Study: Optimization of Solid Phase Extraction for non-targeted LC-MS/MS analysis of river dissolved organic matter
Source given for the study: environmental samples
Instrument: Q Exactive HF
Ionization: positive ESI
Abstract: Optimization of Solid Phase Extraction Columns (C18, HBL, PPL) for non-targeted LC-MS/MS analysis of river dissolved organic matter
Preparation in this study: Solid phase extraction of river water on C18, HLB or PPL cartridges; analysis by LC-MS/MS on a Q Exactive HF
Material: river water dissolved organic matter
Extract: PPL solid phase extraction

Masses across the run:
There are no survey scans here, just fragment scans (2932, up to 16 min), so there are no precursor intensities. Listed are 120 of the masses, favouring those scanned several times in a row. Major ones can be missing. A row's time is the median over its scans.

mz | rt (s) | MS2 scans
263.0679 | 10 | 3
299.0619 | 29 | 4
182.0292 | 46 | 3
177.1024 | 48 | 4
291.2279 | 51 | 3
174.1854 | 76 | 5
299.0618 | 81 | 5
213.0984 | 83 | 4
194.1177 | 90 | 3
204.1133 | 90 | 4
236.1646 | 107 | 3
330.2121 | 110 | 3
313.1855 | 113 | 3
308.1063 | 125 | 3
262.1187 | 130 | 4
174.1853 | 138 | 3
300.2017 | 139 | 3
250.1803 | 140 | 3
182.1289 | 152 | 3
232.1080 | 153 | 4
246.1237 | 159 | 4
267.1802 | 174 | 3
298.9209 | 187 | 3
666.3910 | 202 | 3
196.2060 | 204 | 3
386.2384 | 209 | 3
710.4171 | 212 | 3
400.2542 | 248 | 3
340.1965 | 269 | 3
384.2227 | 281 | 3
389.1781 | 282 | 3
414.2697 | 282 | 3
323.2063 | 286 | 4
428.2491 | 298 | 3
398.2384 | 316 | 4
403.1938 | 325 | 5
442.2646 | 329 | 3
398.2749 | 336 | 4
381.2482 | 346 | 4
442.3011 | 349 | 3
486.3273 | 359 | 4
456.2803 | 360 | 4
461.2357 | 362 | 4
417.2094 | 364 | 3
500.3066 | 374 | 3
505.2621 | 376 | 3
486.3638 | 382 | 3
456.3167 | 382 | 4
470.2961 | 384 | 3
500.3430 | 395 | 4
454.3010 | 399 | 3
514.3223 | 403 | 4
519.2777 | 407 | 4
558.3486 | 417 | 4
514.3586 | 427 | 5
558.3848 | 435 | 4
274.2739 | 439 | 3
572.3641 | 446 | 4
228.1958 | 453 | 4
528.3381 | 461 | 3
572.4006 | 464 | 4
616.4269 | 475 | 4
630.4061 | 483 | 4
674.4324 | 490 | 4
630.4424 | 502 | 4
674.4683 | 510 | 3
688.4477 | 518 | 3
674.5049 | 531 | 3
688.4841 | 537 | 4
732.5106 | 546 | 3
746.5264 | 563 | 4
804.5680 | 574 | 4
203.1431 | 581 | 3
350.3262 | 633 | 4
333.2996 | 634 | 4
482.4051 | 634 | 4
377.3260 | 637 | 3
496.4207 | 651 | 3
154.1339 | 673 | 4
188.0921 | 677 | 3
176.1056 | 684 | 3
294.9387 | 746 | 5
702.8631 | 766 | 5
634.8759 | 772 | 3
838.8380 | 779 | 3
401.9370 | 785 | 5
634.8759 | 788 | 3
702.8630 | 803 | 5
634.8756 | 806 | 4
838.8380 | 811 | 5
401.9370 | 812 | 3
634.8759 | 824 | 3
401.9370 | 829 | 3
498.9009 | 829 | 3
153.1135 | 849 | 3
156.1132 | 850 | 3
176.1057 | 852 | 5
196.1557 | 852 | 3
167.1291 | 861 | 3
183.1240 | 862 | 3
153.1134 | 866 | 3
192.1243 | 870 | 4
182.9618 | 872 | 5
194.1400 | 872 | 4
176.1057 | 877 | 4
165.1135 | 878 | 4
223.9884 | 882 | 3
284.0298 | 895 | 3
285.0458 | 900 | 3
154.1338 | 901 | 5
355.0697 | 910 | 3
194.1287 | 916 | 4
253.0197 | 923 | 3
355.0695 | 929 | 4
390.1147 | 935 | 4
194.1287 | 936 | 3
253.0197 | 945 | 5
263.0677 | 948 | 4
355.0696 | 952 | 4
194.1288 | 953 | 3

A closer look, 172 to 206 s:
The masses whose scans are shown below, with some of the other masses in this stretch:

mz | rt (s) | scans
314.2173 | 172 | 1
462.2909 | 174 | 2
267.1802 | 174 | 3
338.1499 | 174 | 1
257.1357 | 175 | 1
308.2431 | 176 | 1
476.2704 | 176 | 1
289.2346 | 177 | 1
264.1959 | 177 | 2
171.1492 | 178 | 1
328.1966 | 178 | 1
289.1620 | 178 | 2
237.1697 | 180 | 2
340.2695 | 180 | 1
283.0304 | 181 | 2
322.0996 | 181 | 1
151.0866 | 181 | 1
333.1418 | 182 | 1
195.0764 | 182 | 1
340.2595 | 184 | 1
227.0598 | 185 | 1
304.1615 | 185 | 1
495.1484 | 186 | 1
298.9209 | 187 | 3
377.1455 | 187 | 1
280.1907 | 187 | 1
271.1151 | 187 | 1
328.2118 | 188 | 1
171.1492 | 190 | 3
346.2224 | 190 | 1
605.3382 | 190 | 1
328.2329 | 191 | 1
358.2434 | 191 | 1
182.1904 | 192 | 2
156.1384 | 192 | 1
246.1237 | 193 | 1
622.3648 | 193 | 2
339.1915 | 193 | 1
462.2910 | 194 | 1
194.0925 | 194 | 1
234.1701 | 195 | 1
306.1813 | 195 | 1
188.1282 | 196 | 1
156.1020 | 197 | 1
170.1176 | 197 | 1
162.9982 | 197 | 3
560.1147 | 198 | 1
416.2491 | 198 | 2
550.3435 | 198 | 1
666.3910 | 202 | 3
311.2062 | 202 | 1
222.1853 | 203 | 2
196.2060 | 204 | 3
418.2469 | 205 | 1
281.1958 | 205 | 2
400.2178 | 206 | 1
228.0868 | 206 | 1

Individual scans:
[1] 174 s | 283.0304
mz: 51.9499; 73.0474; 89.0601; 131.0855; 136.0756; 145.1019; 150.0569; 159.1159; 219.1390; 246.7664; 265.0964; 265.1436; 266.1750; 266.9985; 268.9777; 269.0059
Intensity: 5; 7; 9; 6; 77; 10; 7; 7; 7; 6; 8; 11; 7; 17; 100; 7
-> Reads as inorganic or metal-containing ion. This scan alone may not settle the call.

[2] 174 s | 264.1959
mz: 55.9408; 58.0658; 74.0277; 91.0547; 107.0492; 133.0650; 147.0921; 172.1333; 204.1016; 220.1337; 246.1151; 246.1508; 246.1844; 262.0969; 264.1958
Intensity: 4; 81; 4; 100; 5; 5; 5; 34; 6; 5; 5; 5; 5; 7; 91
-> C16H26NO2+; most likely C16H26NO2 as [M]+. No structure assigned.
Peak assignments: 58.0658 = C3H8N+; 91.0547 = C7H7+; 107.0492 = C7H7O+; 133.0650 = C9H9O+; 172.1333 = C9H18NO2+ loss of C7H8; 220.1337 = C13H18NO2+ loss of C3H8; 264.1958 = C16H26NO2+ (precursor)
Candidates for C16H26NO2 [M]+, with the chance of each: 0.18 C[N+](C)(CCCCCCC(=O)O)Cc1ccccc1 (in silico); 0.82 not listed

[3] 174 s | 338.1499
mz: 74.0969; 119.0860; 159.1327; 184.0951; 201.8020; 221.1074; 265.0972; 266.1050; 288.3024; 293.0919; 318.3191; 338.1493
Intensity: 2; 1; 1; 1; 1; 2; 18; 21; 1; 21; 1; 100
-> [M+H]+ of C19H19N3O3, probably Zolpidem carboxylic acid, Cc1ccc2nc(-c3ccc(C(=O)O)cc3)c(CC(=O)N(C)C)n2c1. Class: Azoles.
Peak assignments: 74.0969 = C4H12N+; 119.0860 = C9H11+; 221.1074 = C15H13N2+; 265.0972 = C16H13N2O2+ loss of C3H7NO; 266.1050 = C16H14N2O2+•; 293.0919 = C17H13N2O3+ loss of C2H7N; 338.1493 = C19H20N3O3+ (precursor)
Candidates for C19H19N3O3 [M+H]+, with the chance of each: 0.84 Zolpidem carboxylic acid, Cc1ccc2nc(-c3ccc(C(=O)O)cc3)c(CC(=O)N(C)C)n2c1; 0.09 Cc1ccc(-c2nc3ccc(C(=O)O)cn3c2CC(=O)N(C)C)cc1; 0.07 not listed

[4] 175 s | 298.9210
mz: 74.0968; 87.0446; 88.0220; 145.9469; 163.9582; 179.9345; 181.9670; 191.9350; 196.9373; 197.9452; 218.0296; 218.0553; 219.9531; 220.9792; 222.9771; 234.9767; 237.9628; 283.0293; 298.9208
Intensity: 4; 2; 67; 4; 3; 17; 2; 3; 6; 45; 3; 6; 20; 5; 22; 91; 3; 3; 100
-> Reads as inorganic or metal-containing ion.

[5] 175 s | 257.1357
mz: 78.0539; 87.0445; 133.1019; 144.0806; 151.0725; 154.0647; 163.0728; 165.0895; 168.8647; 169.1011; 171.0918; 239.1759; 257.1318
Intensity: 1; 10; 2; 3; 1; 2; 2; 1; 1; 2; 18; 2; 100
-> Small ions: 169.1011 C13H13+, 144.0806 C10H10N+, 87.0445 C4H7O2+.

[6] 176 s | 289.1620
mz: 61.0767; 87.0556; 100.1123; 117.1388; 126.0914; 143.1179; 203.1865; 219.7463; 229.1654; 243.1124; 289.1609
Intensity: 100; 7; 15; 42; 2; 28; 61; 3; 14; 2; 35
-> Composition C12H26NaO6+; not identified further. This ion alone may not settle the call. Some main peaks are unassigned, so the spectrum may be mixed.

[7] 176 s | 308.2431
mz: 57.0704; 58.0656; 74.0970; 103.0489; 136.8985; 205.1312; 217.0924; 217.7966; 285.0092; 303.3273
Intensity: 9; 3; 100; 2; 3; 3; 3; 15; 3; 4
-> Tentative composition C15H34NO5+. This scan alone may not settle the call.
Peak assignments: 57.0704 = C4H9+; 74.0970 = C4H12N+

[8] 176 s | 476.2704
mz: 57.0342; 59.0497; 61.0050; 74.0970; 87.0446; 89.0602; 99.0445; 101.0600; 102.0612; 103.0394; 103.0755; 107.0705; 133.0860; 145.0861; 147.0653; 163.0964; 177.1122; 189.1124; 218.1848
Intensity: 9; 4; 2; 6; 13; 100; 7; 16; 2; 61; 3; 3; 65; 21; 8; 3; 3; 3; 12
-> C19H42NO12+; most likely C19H38O12 as [M+NH4]+. No structure assigned.
Peak assignments: 57.0342 = C3H5O+; 87.0446 = C4H7O2+; 89.0602 = C4H9O2+; 99.0445 = C5H7O2+; 101.0600 = C5H9O2+; 103.0394 = C4H7O3+; 133.0860 = C6H13O3+; 145.0861 = C7H13O3+; 147.0653 = C6H11O4+

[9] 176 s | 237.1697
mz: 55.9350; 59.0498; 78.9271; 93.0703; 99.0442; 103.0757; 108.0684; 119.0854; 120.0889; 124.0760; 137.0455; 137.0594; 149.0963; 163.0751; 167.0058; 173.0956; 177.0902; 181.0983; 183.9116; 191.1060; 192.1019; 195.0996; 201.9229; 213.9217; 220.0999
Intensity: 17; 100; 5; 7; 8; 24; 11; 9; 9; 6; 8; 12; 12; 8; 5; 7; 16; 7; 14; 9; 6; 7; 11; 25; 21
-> C11H25O5+; most likely C11H24O5 as [M+H]+. No structure assigned. Class: Organooxygen compounds. This scan alone may not settle the call.
Peak assignments: 59.0498 = C3H7O+; 93.0703 = C7H9+; 99.0442 = C5H7O2+; 103.0757 = C5H11O2+; 119.0854 = C9H11+; 137.0455 = C4H9O5+; 149.0963 = C10H13O+
Candidates for C11H24O5 [M+H]+, with the chance of each: 0.10 1-[1-[2-(2-methoxyethoxy)ethoxy]propan-2-yloxy]propan-2-ol, COCCOCCOCC(C)OCC(C)O; 0.05 COCCOCCOCC(C)OCCOC (in silico); 0.03 COCCOCCCOCCOCCOC (in silico); 0.03 2-[2-[2-(2-methoxyethoxy)ethoxy]propoxy]propan-1-ol, COCCOCCOC(C)COC(C)CO; 0.79 not listed

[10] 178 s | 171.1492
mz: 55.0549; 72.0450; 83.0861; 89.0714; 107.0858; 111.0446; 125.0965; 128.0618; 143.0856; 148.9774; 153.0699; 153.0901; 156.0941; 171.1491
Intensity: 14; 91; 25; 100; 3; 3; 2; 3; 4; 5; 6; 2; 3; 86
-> C9H19N2O+; most likely C9H18N2O as [M+H]+. No structure assigned.
Peak assignments: 55.0549 = C4H7+; 72.0450 = C3H6NO+ loss of C6H13N; 83.0861 = C6H11+ loss of C3H8N2O; 89.0714 = C3H9N2O+ loss of C6H10; 171.1491 = C9H19N2O+ (precursor)
Candidates for C9H18N2O [M+H]+, with the chance of each: 0.24 3-Cyclohexyl-1,1-dimethylurea, CN(C)C(=O)NC1CCCCC1; 0.76 not listed

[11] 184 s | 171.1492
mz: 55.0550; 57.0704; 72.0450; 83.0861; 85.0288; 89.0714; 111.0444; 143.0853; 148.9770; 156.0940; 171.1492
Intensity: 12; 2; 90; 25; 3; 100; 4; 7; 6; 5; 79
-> C9H19N2O+; most likely C9H18N2O as [M+H]+. No structure assigned.
Peak assignments: 55.0550 = C4H7+; 72.0450 = C3H6NO+ loss of C6H13N; 83.0861 = C6H11+ loss of C3H8N2O; 89.0714 = C3H9N2O+ loss of C6H10; 171.1492 = C9H19N2O+ (precursor)
Candidates for C9H18N2O [M+H]+, with the chance of each: 0.24 3-Cyclohexyl-1,1-dimethylurea, CN(C)C(=O)NC1CCCCC1; 0.76 not listed

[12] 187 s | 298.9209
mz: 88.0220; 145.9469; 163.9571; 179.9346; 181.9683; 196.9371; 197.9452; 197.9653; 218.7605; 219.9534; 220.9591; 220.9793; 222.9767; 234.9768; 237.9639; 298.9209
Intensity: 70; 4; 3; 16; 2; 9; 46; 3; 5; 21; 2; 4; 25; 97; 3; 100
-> Reads as inorganic or metal-containing ion.

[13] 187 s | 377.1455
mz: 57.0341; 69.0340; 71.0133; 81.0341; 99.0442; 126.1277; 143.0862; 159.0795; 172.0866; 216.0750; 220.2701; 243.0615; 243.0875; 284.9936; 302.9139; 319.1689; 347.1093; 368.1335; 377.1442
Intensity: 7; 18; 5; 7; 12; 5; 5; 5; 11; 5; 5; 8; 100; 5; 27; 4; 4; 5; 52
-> [M+H]+ of C17H20N4O6, probably Riboflavin, Cc1cc2nc3c(=O)[nH]c(=O)nc-3n(CC(O)C(O)C(O)CO)c2cc1C. Class: Pteridines and derivatives.
Peak assignments: 57.0341 = C3H5O+; 69.0340 = C4H5O+; 71.0133 = C3H3O2+; 81.0341 = C5H5O+; 99.0442 = C5H7O2+; 126.1277 = C8H16N+; 143.0862 = C11H11+; 172.0866 = C10H10N3+; 243.0615 = C9H11N2O6+; 377.1442 = C17H21N4O6+ (precursor)
Candidates for C17H20N4O6 [M+H]+, with the chance of each: 0.88 Riboflavin, Cc1cc2nc3c(=O)[nH]c(=O)nc-3n(CC(O)C(O)C(O)CO)c2cc1C; 0.12 not listed

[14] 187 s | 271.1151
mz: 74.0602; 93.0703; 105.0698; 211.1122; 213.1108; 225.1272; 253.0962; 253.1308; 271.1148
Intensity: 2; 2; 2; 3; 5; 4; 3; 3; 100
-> Tentative composition C11H20NaO6+. This ion alone may not settle the call.

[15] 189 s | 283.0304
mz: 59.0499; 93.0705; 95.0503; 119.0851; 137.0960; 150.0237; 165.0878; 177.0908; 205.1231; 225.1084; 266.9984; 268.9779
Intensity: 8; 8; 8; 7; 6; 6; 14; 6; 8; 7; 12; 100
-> Reads as inorganic or metal-containing ion. This scan alone may not settle the call.

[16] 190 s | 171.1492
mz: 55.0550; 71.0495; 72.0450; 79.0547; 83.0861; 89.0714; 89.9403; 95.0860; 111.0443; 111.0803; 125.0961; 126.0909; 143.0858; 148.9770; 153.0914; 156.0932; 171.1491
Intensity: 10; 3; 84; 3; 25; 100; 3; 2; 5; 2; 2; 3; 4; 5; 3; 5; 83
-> C9H19N2O+; most likely C9H18N2O as [M+H]+. No structure assigned.
Peak assignments: 55.0550 = C4H7+; 72.0450 = C3H6NO+ loss of C6H13N; 83.0861 = C6H11+ loss of C3H8N2O; 89.0714 = C3H9N2O+ loss of C6H10; 171.1491 = C9H19N2O+ (precursor)
Candidates for C9H18N2O [M+H]+, with the chance of each: 0.23 3-Cyclohexyl-1,1-dimethylurea, CN(C)C(=O)NC1CCCCC1; 0.77 not listed

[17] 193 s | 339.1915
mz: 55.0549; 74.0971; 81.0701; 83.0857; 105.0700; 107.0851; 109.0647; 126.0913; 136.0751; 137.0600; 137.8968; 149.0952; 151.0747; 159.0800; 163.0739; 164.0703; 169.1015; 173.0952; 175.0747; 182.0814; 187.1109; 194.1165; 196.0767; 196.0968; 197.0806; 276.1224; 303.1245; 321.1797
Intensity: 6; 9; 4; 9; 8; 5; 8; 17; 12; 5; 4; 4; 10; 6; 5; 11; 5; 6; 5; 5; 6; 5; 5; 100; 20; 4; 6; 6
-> Ranked ion formulas (unconfirmed): C17H27N2O5+ 0.88. Top candidate: [M+H]+ of C17H26N2O5. If C17H27N2O5+: assigned product ions: 276.1224 C15H18NO4+, 197.0806 C10H13O4+, 196.0968 C10H14NO3+, 182.0814 C9H12NO3+, 175.0747 C11H11O2+, 169.1015 C13H13+, 164.0703 C9H10NO2+, 159.0800 C11H11O+, 151.0747 C9H11O2+, 137.0600 C8H9O2+, 136.0751 C8H10NO+, 126.0913 C7H12NO+, 109.0647 C7H9O+, 107.0851 C8H11+, 105.0700 C8H9+, 83.0857 C6H11+, 81.0701 C6H9+, 74.0971 C4H12N+, 55.0549 C4H7+.

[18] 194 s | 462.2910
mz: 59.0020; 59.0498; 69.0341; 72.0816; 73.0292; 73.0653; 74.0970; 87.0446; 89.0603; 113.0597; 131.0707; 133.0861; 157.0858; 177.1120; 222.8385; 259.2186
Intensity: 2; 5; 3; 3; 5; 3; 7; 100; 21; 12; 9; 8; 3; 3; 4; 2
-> C19H44NO11+; most likely C19H40O11 as [M+NH4]+. No structure assigned.
Peak assignments: 59.0498 = C3H7O+; 73.0292 = C3H5O2+; 87.0446 = C4H7O2+; 89.0603 = C4H9O2+; 113.0597 = C6H9O2+; 131.0707 = C6H11O3+; 133.0861 = C6H13O3+
Candidates for C19H40O11 [M+NH4]+, with the chance of each: 0.34 OCCOCCOCCOCCOCCOCCOCCOCCOCCOCO; 0.10 COC(O)COCCOCCOCCOCCOCCOCCOCCOCCO; 0.56 not listed

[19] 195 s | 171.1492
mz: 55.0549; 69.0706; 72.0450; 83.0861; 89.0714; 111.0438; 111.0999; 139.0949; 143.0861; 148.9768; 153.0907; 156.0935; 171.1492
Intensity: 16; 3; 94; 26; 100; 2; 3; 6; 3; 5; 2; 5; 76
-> C9H19N2O+; most likely C9H18N2O as [M+H]+. No structure assigned.
Peak assignments: 55.0549 = C4H7+; 72.0450 = C3H6NO+ loss of C6H13N; 83.0861 = C6H11+ loss of C3H8N2O; 89.0714 = C3H9N2O+ loss of C6H10; 171.1492 = C9H19N2O+ (precursor)
Candidates for C9H18N2O [M+H]+, with the chance of each: 0.24 3-Cyclohexyl-1,1-dimethylurea, CN(C)C(=O)NC1CCCCC1; 0.76 not listed

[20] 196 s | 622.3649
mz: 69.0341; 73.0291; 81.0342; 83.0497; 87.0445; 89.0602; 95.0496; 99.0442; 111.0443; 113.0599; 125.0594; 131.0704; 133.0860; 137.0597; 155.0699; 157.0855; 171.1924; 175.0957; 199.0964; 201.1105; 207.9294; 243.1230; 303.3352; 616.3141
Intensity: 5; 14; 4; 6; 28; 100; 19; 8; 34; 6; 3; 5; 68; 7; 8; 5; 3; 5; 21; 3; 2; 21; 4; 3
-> Ranked ion formulas (unconfirmed): C26H56NO15+ 0.36. Small ions: 155.0699 C8H11O3+, 133.0860 C6H13O3+, 113.0599 C6H9O2+, 111.0443 C6H7O2+, 99.0442 C5H7O2+, 95.0496 C6H7O+, 89.0602 C4H9O2+, 87.0445 C4H7O2+, 83.0497 C5H7O+.

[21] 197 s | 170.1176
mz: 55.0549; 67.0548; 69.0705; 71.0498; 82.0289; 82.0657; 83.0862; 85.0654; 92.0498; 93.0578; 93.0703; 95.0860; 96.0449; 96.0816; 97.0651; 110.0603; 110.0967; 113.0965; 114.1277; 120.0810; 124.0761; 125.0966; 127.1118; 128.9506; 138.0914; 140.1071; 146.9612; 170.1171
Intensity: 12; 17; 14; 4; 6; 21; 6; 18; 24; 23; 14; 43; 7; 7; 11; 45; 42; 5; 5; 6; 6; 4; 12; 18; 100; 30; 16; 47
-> C9H16NO2+; most likely C9H15NO2 as [M+H]+. No structure assigned.
Peak assignments: 55.0549 = C4H7+; 67.0548 = C5H7+; 69.0705 = C5H9+; 71.0498 = C4H7O+ loss of C5H9NO; 82.0289 = C4H4NO+ loss of C5H12O; 82.0657 = C5H8N+ loss of C4H8O2; 83.0862 = C6H11+ loss of C3H5NO2; 85.0654 = C5H9O+ loss of C4H7NO; 92.0498 = C6H6N+; 93.0578 = C6H7N+•; 93.0703 = C7H9+ loss of C2H7NO2; 95.0860 = C7H11+ loss of C2H5NO2; 96.0449 = C5H6NO+ loss of C4H10O; 96.0816 = C6H10N+ loss of C3H6O2; 97.0651 = C6H9O+ loss of C3H7NO; 110.0603 = C6H8NO+ loss of C3H8O; 110.0967 = C7H12N+ loss of C2H4O2; 113.0965 = C7H13O+ loss of C2H3NO; 114.1277 = C7H16N+ loss of C2O2; 120.0810 = C8H10N+; 124.0761 = C7H10NO+ loss of C2H6O; 127.1118 = C8H15O+ loss of HNCO; 138.0914 = C8H12NO+ loss of CH4O; 140.1071 = C8H14NO+ loss of CH2O; 170.1171 = C9H16NO2+ (precursor)

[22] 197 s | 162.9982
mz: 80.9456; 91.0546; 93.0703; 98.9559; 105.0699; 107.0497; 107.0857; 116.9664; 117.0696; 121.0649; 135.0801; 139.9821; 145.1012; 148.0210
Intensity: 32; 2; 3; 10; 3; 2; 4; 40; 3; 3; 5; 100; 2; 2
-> Reads as inorganic or metal-containing ion.

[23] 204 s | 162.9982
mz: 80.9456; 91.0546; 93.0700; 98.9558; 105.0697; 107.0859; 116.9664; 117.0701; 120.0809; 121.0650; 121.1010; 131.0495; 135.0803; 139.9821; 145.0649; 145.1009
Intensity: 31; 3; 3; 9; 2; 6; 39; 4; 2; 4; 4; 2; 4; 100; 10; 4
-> Reads as inorganic or metal-containing ion.

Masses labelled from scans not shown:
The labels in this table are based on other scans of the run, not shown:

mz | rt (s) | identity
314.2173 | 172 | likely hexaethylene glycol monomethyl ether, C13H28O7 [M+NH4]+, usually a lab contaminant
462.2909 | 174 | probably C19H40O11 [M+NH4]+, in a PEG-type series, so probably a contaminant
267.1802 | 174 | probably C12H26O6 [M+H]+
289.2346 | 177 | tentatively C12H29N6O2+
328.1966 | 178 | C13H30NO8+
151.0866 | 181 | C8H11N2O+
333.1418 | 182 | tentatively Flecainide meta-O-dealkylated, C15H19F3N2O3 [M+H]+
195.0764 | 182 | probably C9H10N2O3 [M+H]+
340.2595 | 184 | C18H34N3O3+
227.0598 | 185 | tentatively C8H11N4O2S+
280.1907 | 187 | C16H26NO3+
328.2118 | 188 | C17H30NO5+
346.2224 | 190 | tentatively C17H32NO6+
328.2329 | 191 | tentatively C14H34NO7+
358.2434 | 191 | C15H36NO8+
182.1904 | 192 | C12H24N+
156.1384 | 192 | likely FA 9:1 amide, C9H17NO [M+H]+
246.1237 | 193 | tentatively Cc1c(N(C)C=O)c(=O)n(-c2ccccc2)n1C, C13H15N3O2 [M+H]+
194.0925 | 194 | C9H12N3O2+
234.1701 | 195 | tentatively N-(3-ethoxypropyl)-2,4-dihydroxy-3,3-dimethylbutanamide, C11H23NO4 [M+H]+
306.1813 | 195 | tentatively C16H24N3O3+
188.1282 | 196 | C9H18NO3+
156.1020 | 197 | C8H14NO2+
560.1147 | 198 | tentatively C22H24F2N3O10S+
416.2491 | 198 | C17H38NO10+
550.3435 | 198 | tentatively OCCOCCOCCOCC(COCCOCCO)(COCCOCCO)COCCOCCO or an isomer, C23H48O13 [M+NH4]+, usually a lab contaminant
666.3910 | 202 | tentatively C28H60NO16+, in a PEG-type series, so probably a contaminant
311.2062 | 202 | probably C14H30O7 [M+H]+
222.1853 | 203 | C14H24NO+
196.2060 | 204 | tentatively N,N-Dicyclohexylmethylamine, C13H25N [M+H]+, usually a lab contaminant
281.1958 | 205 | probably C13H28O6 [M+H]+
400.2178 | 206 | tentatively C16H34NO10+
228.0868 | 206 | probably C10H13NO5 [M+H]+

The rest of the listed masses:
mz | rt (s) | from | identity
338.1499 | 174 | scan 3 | likely Zolpidem carboxylic acid, C19H19N3O3 [M+H]+
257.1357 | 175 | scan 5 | not assigned
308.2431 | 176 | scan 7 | tentatively C15H34NO5+
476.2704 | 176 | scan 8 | probably C19H38O12 [M+NH4]+
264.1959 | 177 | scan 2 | probably C16H26NO2 [M]+
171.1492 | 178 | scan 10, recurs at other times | probably C9H18N2O [M+H]+ (perhaps background, or a peak's tail)
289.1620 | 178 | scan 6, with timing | probably [M+Na]+ of the molecule that gives 267.1802 (C12H26O6)
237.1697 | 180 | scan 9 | probably C11H24O5 [M+H]+
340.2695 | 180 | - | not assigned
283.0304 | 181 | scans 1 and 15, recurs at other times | probably an inorganic or metal-containing ion (perhaps background, or a peak's tail)
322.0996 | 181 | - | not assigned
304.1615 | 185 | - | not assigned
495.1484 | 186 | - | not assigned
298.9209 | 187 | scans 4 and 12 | probably an inorganic or metal-containing ion
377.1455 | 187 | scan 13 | likely Riboflavin, C17H20N4O6 [M+H]+
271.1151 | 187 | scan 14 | tentatively C11H20NaO6+
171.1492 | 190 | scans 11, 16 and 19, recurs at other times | probably C9H18N2O [M+H]+ (perhaps background, or a peak's tail)
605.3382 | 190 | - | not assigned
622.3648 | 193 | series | likely an ethoxylated polymer, in a series with steps of C2H4O
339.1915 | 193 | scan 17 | not assigned
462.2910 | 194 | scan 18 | probably C19H40O11 [M+NH4]+, in a PEG-type series, so probably a contaminant
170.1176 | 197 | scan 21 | probably C9H15NO2 [M+H]+
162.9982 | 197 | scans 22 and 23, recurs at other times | probably an inorganic or metal-containing ion (perhaps background, or a peak's tail)
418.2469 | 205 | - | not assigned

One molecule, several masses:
- At 174 s, 2 masses probably come from one molecule, C12H26O6: 267.1802 [M+H]+ and 289.1620 [M+Na]+.